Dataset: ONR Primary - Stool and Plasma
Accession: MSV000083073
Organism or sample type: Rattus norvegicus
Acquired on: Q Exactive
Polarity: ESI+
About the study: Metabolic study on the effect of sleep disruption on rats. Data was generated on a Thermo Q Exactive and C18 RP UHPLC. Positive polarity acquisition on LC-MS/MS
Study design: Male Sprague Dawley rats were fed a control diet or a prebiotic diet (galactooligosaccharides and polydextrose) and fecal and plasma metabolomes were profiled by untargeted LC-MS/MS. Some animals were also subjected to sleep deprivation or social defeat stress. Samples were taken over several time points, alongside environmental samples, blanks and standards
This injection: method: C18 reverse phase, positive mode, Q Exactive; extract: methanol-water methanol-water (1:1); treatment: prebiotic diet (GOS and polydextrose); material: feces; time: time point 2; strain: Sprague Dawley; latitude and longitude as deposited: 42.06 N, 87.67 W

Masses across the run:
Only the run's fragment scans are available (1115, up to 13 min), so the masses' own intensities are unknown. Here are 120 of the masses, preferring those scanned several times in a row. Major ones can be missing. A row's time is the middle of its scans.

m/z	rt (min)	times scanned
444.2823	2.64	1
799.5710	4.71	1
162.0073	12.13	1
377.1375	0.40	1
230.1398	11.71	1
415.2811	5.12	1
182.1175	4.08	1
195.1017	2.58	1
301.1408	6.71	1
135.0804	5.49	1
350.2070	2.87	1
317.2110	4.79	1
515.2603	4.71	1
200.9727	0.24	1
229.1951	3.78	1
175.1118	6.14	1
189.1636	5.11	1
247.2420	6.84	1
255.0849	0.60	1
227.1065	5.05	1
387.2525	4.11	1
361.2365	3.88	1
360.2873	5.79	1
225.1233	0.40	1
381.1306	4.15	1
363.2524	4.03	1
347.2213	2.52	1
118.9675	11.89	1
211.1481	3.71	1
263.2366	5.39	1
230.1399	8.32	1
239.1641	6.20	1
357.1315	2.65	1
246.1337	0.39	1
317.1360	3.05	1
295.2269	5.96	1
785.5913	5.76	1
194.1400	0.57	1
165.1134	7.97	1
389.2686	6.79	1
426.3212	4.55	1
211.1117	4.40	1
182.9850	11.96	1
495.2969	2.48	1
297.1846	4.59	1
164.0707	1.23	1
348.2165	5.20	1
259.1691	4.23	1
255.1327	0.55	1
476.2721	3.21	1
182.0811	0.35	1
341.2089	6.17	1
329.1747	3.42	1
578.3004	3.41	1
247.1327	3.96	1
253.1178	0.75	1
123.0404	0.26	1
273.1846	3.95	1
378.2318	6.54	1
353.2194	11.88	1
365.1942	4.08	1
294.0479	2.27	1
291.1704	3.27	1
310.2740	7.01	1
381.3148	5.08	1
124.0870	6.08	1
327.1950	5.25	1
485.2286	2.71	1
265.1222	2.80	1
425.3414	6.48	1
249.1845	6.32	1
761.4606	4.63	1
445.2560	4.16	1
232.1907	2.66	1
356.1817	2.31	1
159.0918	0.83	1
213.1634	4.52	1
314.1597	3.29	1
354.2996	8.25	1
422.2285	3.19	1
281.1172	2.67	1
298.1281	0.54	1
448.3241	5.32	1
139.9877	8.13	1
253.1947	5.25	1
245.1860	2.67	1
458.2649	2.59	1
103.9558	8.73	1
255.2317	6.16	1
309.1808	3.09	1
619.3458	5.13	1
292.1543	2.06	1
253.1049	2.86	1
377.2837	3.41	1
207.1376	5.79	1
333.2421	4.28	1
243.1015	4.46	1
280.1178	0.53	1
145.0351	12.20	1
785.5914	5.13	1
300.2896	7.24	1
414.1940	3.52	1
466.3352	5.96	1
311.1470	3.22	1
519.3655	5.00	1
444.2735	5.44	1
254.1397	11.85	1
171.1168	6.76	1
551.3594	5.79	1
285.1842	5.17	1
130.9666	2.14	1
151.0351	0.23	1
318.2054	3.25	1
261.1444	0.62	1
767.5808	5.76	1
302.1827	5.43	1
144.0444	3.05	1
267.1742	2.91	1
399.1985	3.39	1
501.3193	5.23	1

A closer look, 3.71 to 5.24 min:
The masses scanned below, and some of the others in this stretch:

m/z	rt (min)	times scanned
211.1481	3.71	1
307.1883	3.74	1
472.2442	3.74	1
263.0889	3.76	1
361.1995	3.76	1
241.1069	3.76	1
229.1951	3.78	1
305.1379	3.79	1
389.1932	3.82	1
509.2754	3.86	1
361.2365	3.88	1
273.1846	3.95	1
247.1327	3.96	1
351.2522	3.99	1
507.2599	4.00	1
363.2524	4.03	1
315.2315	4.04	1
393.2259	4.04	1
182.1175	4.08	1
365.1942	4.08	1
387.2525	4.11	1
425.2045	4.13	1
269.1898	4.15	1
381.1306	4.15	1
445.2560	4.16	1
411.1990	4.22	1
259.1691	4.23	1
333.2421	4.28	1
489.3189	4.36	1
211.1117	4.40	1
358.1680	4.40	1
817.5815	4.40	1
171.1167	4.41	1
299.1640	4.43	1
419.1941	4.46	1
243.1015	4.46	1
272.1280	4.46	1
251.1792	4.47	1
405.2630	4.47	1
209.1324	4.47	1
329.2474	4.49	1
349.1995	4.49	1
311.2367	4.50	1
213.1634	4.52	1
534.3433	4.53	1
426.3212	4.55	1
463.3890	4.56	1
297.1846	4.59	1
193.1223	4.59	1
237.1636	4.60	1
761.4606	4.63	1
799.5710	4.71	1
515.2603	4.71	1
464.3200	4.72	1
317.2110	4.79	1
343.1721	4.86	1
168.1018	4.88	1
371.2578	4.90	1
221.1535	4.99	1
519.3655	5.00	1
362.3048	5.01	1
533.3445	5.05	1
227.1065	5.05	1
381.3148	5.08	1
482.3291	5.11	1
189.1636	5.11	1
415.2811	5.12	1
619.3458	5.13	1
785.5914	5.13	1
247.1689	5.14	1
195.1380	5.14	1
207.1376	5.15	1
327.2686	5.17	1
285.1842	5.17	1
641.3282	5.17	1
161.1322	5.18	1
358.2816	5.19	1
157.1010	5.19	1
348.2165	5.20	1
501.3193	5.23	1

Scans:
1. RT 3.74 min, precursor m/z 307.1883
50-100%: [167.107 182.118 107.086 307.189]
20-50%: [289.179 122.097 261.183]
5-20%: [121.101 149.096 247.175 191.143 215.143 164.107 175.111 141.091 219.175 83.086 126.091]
Tentative composition C18H27O4+.
Peak assignments:
  m/z 83.086 C6H11+
  m/z 107.086 C8H11+
  m/z 121.101 C9H13+
  m/z 141.091 C8H13O2+
  m/z 149.096 C10H13O+
  m/z 167.107 C10H15O2+
  m/z 175.111 C12H15O+
  m/z 191.143 C13H19O+
  m/z 215.143 C15H19O+
  m/z 219.175 C15H23O+
  m/z 289.179 C18H25O3+
  m/z 307.189 C18H27O4+ (precursor)

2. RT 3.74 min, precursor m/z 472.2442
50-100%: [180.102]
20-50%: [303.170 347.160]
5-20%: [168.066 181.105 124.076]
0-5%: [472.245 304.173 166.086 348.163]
Ranked ion formulas (unconfirmed): C25H34N3O6+ 0.56. The first would be C25H33N3O6 as [M+H]+. Assuming C25H34N3O6+: fragment formulas: 347.160 C18H23N2O5+, 303.170 C17H23N2O3+, 180.102 C10H14NO2+, 168.066 C8H10NO3+, 124.076 C7H10NO+.

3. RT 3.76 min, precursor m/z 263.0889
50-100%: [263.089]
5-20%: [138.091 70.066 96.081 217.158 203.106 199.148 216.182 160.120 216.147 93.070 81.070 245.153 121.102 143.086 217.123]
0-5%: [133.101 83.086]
Fragments with one fitting formula: 133.101 C10H13+, 121.102 C9H13+, 96.081 C6H10N+, 93.070 C7H9+, 83.086 C6H11+, 81.070 C6H9+, 70.066 C4H8N+. Often a marker: 70.066 (proline immonium); isomers are possible.

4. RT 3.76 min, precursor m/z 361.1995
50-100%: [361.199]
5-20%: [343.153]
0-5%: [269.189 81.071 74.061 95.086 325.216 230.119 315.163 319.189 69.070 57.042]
Mass differences fit C2H2O to 319.189. Fragments with one fitting formula: 95.086 C7H11+, 74.061 C3H8NO+, 69.070 C5H9+.

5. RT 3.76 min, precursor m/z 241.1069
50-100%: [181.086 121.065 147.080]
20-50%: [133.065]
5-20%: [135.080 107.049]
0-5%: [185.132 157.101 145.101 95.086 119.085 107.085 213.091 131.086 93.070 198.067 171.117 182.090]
C12H17O5+; most likely C12H16O5 as [M+H]+. No structure assigned.
Peak assignments:
  m/z 95.086 C7H11+
  m/z 107.049 C7H7O+
  m/z 107.085 C8H11+
  m/z 119.085 C9H11+
  m/z 121.065 C8H9O+
  m/z 133.065 C9H9O+
  m/z 135.080 C9H11O+
  m/z 145.101 C11H13+
  m/z 147.080 C10H11O+
  m/z 181.086 C10H13O3+

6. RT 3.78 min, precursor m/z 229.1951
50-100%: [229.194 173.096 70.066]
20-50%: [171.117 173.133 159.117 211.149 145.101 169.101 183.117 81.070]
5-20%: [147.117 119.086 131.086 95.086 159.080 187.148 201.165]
Mass differences fit C2H4 to 201.165, C3H6 to 187.148, C4H8 to 173.133. Fragments with one fitting formula: 173.133 C13H17+, 171.117 C13H15+, 159.117 C12H15+, 147.117 C11H15+, 145.101 C11H13+, 131.086 C10H11+, 119.086 C9H11+, 95.086 C7H11+, 81.070 C6H9+.

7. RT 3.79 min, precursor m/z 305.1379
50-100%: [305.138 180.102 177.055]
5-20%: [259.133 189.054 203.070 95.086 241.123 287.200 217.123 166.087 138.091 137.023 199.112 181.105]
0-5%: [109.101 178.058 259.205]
C17H21O5+; most likely C17H20O5 as [M+H]+. No structure assigned. Likely class: Prenol lipids. This scan alone may not settle the call.
Peak assignments:
  m/z 95.086 C7H11+
  m/z 109.101 C8H13+
  m/z 137.023 C7H5O3+
  m/z 177.055 C10H9O3+
  m/z 189.054 C11H9O3+
  m/z 199.112 C14H15O+
  m/z 203.070 C12H11O3+
  m/z 217.123 C14H17O2+
  m/z 241.123 C16H17O2+
  m/z 259.133 C16H19O3+
  m/z 305.138 C17H21O5+ (precursor)
Chance of each structure for C17H20O5 [M+H]+:
  CC1(C(=O)O)CCCC2(C)c3cc(O)c(O)cc3C(=O)CC12 (in silico) 8%
  CC1(C(=O)O)CCCC2(C)c3ccc(O)c(O)c3C(=O)CC12 (in silico) 5%
  other 87%

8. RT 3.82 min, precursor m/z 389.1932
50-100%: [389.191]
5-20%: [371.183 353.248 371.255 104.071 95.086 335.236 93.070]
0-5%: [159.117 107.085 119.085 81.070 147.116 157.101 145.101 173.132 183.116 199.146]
Mass differences fit H2O to 371.183. Fragments with one fitting formula: 159.117 C12H15+, 157.101 C12H13+, 145.101 C11H13+, 119.085 C9H11+, 107.085 C8H11+, 104.071 C4H10NO2+, 95.086 C7H11+, 93.070 C7H9+, 81.070 C6H9+.

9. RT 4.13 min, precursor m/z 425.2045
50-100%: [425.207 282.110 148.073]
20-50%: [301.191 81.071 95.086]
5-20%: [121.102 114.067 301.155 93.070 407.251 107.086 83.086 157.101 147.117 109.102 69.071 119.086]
Fragments with one fitting formula: 157.101 C12H13+, 147.117 C11H15+, 121.102 C9H13+, 119.086 C9H11+, 109.102 C8H13+, 107.086 C8H11+, 95.086 C7H11+, 93.070 C7H9+, 81.071 C6H9+.

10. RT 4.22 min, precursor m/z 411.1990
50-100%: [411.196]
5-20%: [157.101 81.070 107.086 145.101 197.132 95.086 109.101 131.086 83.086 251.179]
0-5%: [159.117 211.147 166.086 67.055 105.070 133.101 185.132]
Fragments with one fitting formula: 159.117 C12H15+, 157.101 C12H13+, 133.101 C10H13+, 131.086 C10H11+, 109.101 C8H13+, 107.086 C8H11+, 105.070 C8H9+, 95.086 C7H11+, 83.086 C6H11+, 81.070 C6H9+, 67.055 C5H7+.

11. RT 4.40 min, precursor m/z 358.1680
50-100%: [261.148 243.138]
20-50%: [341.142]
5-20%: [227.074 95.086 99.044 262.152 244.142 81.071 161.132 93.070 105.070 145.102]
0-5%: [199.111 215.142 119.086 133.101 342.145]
Composition C17H28NO5S+; not identified further.
Peak assignments:
  m/z 81.071 C6H9+
  m/z 93.070 C7H9+
  m/z 95.086 C7H11+
  m/z 99.044 C5H7O2+
  m/z 105.070 C8H9+
  m/z 119.086 C9H11+
  m/z 133.101 C10H13+
  m/z 145.102 C11H13+
  m/z 161.132 C12H17+
  m/z 199.111 C14H15O+
  m/z 215.142 C15H19O+
  m/z 227.074 C11H15O3S+
  m/z 243.138 C16H19O2+
  m/z 261.148 C16H21O3+
  m/z 341.142 C17H25O5S+

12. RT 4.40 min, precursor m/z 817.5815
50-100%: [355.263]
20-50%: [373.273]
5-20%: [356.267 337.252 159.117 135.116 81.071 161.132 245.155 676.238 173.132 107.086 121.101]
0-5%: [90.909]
Composition C48H81O10+; not identified further. Likely class: Steroids and steroid derivatives.
Peak assignments:
  m/z 81.071 C6H9+
  m/z 107.086 C8H11+
  m/z 121.101 C9H13+
  m/z 135.116 C10H15+
  m/z 159.117 C12H15+
  m/z 161.132 C12H17+
  m/z 173.132 C13H17+
  m/z 245.155 C16H21O2+
  m/z 337.252 C24H33O+
  m/z 355.263 C24H35O2+
  m/z 373.273 C24H37O3+

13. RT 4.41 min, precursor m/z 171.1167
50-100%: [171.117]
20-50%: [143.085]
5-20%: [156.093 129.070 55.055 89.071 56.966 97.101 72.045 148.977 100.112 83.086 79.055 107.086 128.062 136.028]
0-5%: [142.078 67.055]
Composition C13H15+; not identified further.
Peak assignments:
  m/z 55.055 C4H7+
  m/z 67.055 C5H7+
  m/z 79.055 C6H7+
  m/z 83.086 C6H11+
  m/z 107.086 C8H11+
  m/z 128.062 C10H8+•
  m/z 129.070 C10H9+
  m/z 142.078 C11H10+•
  m/z 143.085 C11H11+
  m/z 156.093 C12H12+•
  m/z 171.117 C13H15+ (precursor)

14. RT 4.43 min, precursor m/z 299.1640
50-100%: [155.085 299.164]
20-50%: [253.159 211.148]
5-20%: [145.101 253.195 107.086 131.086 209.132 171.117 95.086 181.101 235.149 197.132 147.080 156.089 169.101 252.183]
Composition C19H23O3+; not identified further.
Peak assignments:
  m/z 95.086 C7H11+
  m/z 107.086 C8H11+
  m/z 131.086 C10H11+
  m/z 145.101 C11H13+
  m/z 147.080 C10H11O+
  m/z 155.085 C12H11+
  m/z 169.101 C13H13+
  m/z 171.117 C13H15+
  m/z 181.101 C14H13+
  m/z 197.132 C15H17+
  m/z 209.132 C16H17+
  m/z 211.148 C16H19+
  m/z 235.149 C18H19+
  m/z 253.159 C18H21O+
  m/z 299.164 C19H23O3+ (precursor)

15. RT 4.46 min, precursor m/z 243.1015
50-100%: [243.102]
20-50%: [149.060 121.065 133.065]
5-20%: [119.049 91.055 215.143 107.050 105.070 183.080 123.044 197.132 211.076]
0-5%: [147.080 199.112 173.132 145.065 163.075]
Composition C15H15O3+; not identified further. Likely class: Stilbenes.
Peak assignments:
  m/z 91.055 C7H7+
  m/z 105.070 C8H9+
  m/z 107.050 C7H7O+
  m/z 119.049 C8H7O+
  m/z 121.065 C8H9O+
  m/z 123.044 C7H7O2+
  m/z 133.065 C9H9O+
  m/z 145.065 C10H9O+
  m/z 147.080 C10H11O+
  m/z 149.060 C9H9O2+
  m/z 163.075 C10H11O2+
  m/z 183.080 C13H11O+
  m/z 199.112 C14H15O+
  m/z 211.076 C14H11O2+
  m/z 243.102 C15H15O3+ (precursor)

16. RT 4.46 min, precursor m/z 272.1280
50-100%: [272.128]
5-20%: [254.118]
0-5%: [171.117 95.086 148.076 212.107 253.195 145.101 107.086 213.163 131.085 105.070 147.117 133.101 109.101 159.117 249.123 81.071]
Composition C16H18NO3+; not identified further.
Peak assignments:
  m/z 81.071 C6H9+
  m/z 95.086 C7H11+
  m/z 105.070 C8H9+
  m/z 107.086 C8H11+
  m/z 109.101 C8H13+
  m/z 131.085 C10H11+
  m/z 133.101 C10H13+
  m/z 145.101 C11H13+
  m/z 147.117 C11H15+
  m/z 148.076 C9H10NO+
  m/z 159.117 C12H15+
  m/z 171.117 C13H15+
  m/z 212.107 C14H14NO+
  m/z 254.118 C16H16NO2+
  m/z 272.128 C16H18NO3+ (precursor)
Chance of each structure for C16H17NO3 [M+H]+:
  Crinine, OC1C=CC23CCN(Cc4cc5c(cc42)OCO5)C3C1 28%
  OC1C=CC23CCN(Cc4ccc5c(c42)OCO5)C3C1 4%
  Caranine, OC1CC=C2CCN3Cc4cc5c(cc4C1C23)OCO5 3%
  other 65%

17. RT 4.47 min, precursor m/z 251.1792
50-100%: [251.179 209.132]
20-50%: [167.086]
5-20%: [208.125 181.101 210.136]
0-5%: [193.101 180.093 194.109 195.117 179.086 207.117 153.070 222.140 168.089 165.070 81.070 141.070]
Composition C19H23+; not identified further.
Peak assignments:
  m/z 167.086 C13H11+
  m/z 181.101 C14H13+
  m/z 193.101 C15H13+
  m/z 209.132 C16H17+
  m/z 251.179 C19H23+ (precursor)

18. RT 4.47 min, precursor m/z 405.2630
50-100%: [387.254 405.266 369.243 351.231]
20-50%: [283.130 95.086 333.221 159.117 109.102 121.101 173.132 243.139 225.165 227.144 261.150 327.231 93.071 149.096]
Composition C24H37O5+; not identified further. Likely class: Steroids and steroid derivatives.
Peak assignments:
  m/z 93.071 C7H9+
  m/z 95.086 C7H11+
  m/z 109.102 C8H13+
  m/z 121.101 C9H13+
  m/z 149.096 C10H13O+
  m/z 159.117 C12H15+
  m/z 173.132 C13H17+
  m/z 225.165 C17H21+
  m/z 227.144 C16H19O+
  m/z 243.139 C16H19O2+
  m/z 261.150 C16H21O3+
  m/z 333.221 C24H29O+
  m/z 351.231 C24H31O2+
  m/z 369.243 C24H33O3+
  m/z 387.254 C24H35O4+
  m/z 405.266 C24H37O5+ (precursor)

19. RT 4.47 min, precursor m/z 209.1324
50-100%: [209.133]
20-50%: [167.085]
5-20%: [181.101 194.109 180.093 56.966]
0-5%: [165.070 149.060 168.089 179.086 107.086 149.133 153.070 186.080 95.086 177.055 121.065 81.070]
Composition C16H17+; not identified further.
Peak assignments:
  m/z 81.070 C6H9+
  m/z 95.086 C7H11+
  m/z 107.086 C8H11+
  m/z 153.070 C12H9+
  m/z 165.070 C13H9+
  m/z 167.085 C13H11+
  m/z 179.086 C14H11+
  m/z 180.093 C14H12+•
  m/z 181.101 C14H13+
  m/z 194.109 C15H14+•
  m/z 209.133 C16H17+ (precursor)

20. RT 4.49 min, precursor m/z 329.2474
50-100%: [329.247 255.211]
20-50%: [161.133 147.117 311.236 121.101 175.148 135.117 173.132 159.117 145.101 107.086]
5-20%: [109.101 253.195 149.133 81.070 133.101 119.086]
Composition C22H33O2+; not identified further.
Peak assignments:
  m/z 81.070 C6H9+
  m/z 107.086 C8H11+
  m/z 109.101 C8H13+
  m/z 119.086 C9H11+
  m/z 121.101 C9H13+
  m/z 133.101 C10H13+
  m/z 135.117 C10H15+
  m/z 145.101 C11H13+
  m/z 147.117 C11H15+
  m/z 149.133 C11H17+
  m/z 159.117 C12H15+
  m/z 161.133 C12H17+
  m/z 173.132 C13H17+
  m/z 175.148 C13H19+
  m/z 253.195 C19H25+
  m/z 255.211 C19H27+
  m/z 311.236 C22H31O+
  m/z 329.247 C22H33O2+ (precursor)

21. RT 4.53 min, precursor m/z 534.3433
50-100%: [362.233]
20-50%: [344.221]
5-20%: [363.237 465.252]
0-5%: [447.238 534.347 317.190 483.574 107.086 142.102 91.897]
Ranked ion formulas (unconfirmed): C30H48NO7+ 0.36.

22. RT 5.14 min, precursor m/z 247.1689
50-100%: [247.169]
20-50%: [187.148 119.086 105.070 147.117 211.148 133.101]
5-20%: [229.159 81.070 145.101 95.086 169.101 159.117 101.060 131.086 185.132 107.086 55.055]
Composition C16H23O2+; not identified further.
Peak assignments:
  m/z 55.055 C4H7+
  m/z 81.070 C6H9+
  m/z 95.086 C7H11+
  m/z 101.060 C5H9O2+
  m/z 105.070 C8H9+
  m/z 107.086 C8H11+
  m/z 119.086 C9H11+
  m/z 131.086 C10H11+
  m/z 133.101 C10H13+
  m/z 145.101 C11H13+
  m/z 147.117 C11H15+
  m/z 159.117 C12H15+
  m/z 169.101 C13H13+
  m/z 185.132 C14H17+
  m/z 187.148 C14H19+
  m/z 211.148 C16H19+
  m/z 229.159 C16H21O+
  m/z 247.169 C16H23O2+ (precursor)

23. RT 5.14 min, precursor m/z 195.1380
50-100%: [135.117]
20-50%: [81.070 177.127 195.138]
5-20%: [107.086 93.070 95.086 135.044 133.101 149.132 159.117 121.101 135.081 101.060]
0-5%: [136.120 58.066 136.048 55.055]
Composition C12H19O2+; not identified further. Likely class: Lactones.
Peak assignments:
  m/z 81.070 C6H9+
  m/z 93.070 C7H9+
  m/z 95.086 C7H11+
  m/z 101.060 C5H9O2+
  m/z 107.086 C8H11+
  m/z 121.101 C9H13+
  m/z 133.101 C10H13+
  m/z 135.081 C9H11O+
  m/z 135.117 C10H15+
  m/z 149.132 C11H17+
  m/z 159.117 C12H15+
  m/z 177.127 C12H17O+
  m/z 195.138 C12H19O2+ (precursor)

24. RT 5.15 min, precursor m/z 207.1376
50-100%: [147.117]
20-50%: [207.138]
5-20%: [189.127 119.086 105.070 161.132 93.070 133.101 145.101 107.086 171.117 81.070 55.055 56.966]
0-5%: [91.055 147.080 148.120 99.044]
Composition C13H19O2+; not identified further.
Peak assignments:
  m/z 55.055 C4H7+
  m/z 81.070 C6H9+
  m/z 91.055 C7H7+
  m/z 93.070 C7H9+
  m/z 105.070 C8H9+
  m/z 107.086 C8H11+
  m/z 119.086 C9H11+
  m/z 133.101 C10H13+
  m/z 145.101 C11H13+
  m/z 147.080 C10H11O+
  m/z 147.117 C11H15+
  m/z 161.132 C12H17+
  m/z 171.117 C13H15+
  m/z 189.127 C13H17O+
  m/z 207.138 C13H19O2+ (precursor)

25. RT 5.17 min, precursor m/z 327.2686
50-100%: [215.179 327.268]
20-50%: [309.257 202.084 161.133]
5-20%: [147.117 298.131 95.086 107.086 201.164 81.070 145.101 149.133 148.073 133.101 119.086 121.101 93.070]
Composition C23H35O+; not identified further. Likely class: Steroids and steroid derivatives.
Peak assignments:
  m/z 81.070 C6H9+
  m/z 93.070 C7H9+
  m/z 95.086 C7H11+
  m/z 107.086 C8H11+
  m/z 119.086 C9H11+
  m/z 121.101 C9H13+
  m/z 133.101 C10H13+
  m/z 145.101 C11H13+
  m/z 147.117 C11H15+
  m/z 149.133 C11H17+
  m/z 161.133 C12H17+
  m/z 201.164 C15H21+
  m/z 215.179 C16H23+
  m/z 309.257 C23H33+
  m/z 327.268 C23H35O+ (precursor)
Chance of each structure for C23H34O [M+H]+:
  C=C1C=CCC23CCC4C(CCC5CC(O)CCC54C)C2CCC13 7%
  C#CC(C)C1CCC2C3CC=C4CC(O)CCC4(C)C3CCC12C 6%
  CC1CC(O)CC2CCC3=C4CCC5CCCCC5C4=CCC3C12 3%
  other 84%

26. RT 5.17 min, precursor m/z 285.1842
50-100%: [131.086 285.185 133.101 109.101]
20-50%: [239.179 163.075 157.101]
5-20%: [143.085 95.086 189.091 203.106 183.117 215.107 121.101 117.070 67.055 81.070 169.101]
Composition C19H25O2+; not identified further.
Peak assignments:
  m/z 67.055 C5H7+
  m/z 81.070 C6H9+
  m/z 95.086 C7H11+
  m/z 109.101 C8H13+
  m/z 117.070 C9H9+
  m/z 121.101 C9H13+
  m/z 131.086 C10H11+
  m/z 133.101 C10H13+
  m/z 143.085 C11H11+
  m/z 157.101 C12H13+
  m/z 163.075 C10H11O2+
  m/z 169.101 C13H13+
  m/z 183.117 C14H15+
  m/z 189.091 C12H13O2+
  m/z 203.106 C13H15O2+
  m/z 215.107 C14H15O2+
  m/z 239.179 C18H23+
  m/z 285.185 C19H25O2+ (precursor)

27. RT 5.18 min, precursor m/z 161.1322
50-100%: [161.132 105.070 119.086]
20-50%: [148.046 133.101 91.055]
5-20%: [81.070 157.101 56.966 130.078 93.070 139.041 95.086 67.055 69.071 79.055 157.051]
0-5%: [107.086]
Composition C12H17+; not identified further.
Peak assignments:
  m/z 67.055 C5H7+
  m/z 69.071 C5H9+
  m/z 79.055 C6H7+
  m/z 81.070 C6H9+
  m/z 91.055 C7H7+
  m/z 93.070 C7H9+
  m/z 95.086 C7H11+
  m/z 105.070 C8H9+
  m/z 107.086 C8H11+
  m/z 119.086 C9H11+
  m/z 133.101 C10H13+
  m/z 161.132 C12H17+ (precursor)

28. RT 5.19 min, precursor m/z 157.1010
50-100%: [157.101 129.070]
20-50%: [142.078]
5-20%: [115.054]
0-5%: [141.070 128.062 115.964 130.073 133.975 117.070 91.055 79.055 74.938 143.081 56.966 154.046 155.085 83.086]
Composition C12H13+; not identified further.
Peak assignments:
  m/z 115.054 C9H7+
  m/z 129.070 C10H9+
  m/z 141.070 C11H9+
  m/z 142.078 C11H10+•
  m/z 157.101 C12H13+ (precursor)

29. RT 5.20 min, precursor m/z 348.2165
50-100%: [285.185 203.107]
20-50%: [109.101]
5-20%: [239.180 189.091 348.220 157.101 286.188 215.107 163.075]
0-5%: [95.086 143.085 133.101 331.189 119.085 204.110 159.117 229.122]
C20H30NO4+; most likely C20H26O4 as [M+NH4]+. No structure assigned. Likely class: Prenol lipids.
Peak assignments:
  m/z 95.086 C7H11+
  m/z 109.101 C8H13+
  m/z 143.085 C11H11+
  m/z 157.101 C12H13+
  m/z 163.075 C10H11O2+
  m/z 189.091 C12H13O2+
  m/z 203.107 C13H15O2+
  m/z 215.107 C14H15O2+
  m/z 239.180 C18H23+
  m/z 285.185 C19H25O2+
  m/z 348.220 C20H30NO4+ (precursor)
Chance of each structure for C20H26O4 [M+NH4]+:
  CC(C(=O)O)c1ccc2c(c1)CCC1C(C)(C(=O)O)CCCC21C 36%
  other 64%

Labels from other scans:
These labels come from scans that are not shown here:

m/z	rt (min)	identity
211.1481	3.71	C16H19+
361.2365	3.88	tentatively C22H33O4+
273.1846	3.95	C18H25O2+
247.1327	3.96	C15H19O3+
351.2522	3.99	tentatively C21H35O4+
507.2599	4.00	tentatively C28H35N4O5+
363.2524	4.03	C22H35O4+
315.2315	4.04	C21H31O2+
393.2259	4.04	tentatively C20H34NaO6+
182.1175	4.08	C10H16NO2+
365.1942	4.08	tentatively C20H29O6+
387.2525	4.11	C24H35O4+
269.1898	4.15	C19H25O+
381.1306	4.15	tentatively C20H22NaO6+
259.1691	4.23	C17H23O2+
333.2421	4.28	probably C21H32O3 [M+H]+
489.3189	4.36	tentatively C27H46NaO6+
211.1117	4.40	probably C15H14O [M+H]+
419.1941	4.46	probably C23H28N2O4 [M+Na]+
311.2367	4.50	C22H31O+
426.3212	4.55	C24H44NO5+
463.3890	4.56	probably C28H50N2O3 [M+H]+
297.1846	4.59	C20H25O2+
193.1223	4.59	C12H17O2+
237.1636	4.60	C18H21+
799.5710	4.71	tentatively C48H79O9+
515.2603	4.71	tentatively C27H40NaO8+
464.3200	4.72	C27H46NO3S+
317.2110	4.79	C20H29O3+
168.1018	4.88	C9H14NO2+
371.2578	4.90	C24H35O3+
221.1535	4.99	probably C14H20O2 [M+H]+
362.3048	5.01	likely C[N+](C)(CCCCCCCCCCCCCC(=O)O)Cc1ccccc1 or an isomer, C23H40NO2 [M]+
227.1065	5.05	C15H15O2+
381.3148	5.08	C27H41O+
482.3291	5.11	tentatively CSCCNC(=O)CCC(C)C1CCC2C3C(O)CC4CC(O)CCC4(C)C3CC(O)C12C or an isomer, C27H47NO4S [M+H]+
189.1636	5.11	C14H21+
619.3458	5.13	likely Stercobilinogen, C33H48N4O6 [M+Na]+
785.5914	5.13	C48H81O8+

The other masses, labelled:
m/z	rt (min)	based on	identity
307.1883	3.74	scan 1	tentatively C18H27O4+
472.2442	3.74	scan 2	unknown
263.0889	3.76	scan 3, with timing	probably [M+Na]+ of the molecule that gives 241.1069 (C12H16O5)
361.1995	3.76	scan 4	unknown
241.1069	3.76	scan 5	probably C12H16O5 [M+H]+
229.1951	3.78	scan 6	unknown
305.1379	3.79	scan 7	probably C17H20O5 [M+H]+
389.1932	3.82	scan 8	unknown
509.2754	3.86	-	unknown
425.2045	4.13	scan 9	unknown
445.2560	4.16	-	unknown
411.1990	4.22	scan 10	unknown
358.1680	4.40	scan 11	C17H28NO5S+
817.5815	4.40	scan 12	C48H81O10+
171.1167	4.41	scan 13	C13H15+
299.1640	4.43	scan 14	C19H23O3+
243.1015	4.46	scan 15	C15H15O3+
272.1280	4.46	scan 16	C16H18NO3+
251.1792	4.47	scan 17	C19H23+
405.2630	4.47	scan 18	C24H37O5+
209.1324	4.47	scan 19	C16H17+
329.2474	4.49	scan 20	C22H33O2+
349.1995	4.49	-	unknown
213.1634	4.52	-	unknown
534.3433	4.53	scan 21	unknown
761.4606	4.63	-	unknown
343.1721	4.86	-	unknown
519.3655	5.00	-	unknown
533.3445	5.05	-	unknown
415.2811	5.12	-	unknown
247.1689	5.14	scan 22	C16H23O2+
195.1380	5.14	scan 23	C12H19O2+
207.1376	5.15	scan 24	C13H19O2+
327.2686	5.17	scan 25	C23H35O+
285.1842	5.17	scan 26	C19H25O2+
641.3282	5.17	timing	probably [M+2Na-H]+ of the molecule that gives 619.3458 (likely Stercobilinogen)
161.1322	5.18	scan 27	C12H17+
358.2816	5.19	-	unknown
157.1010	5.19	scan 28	C12H13+
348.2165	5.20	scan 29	probably C20H26O4 [M+NH4]+
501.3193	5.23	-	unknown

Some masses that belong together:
- At 3.76 min, 2 masses probably come from one molecule, C12H16O5: 241.1069 [M+H]+ and 263.0889 [M+Na]+.
- At 5.13 min, 2 masses probably come from one molecule, likely Stercobilinogen (C33H48N4O6): 619.3458 [M+Na]+ and 641.3282 [M+2Na-H]+.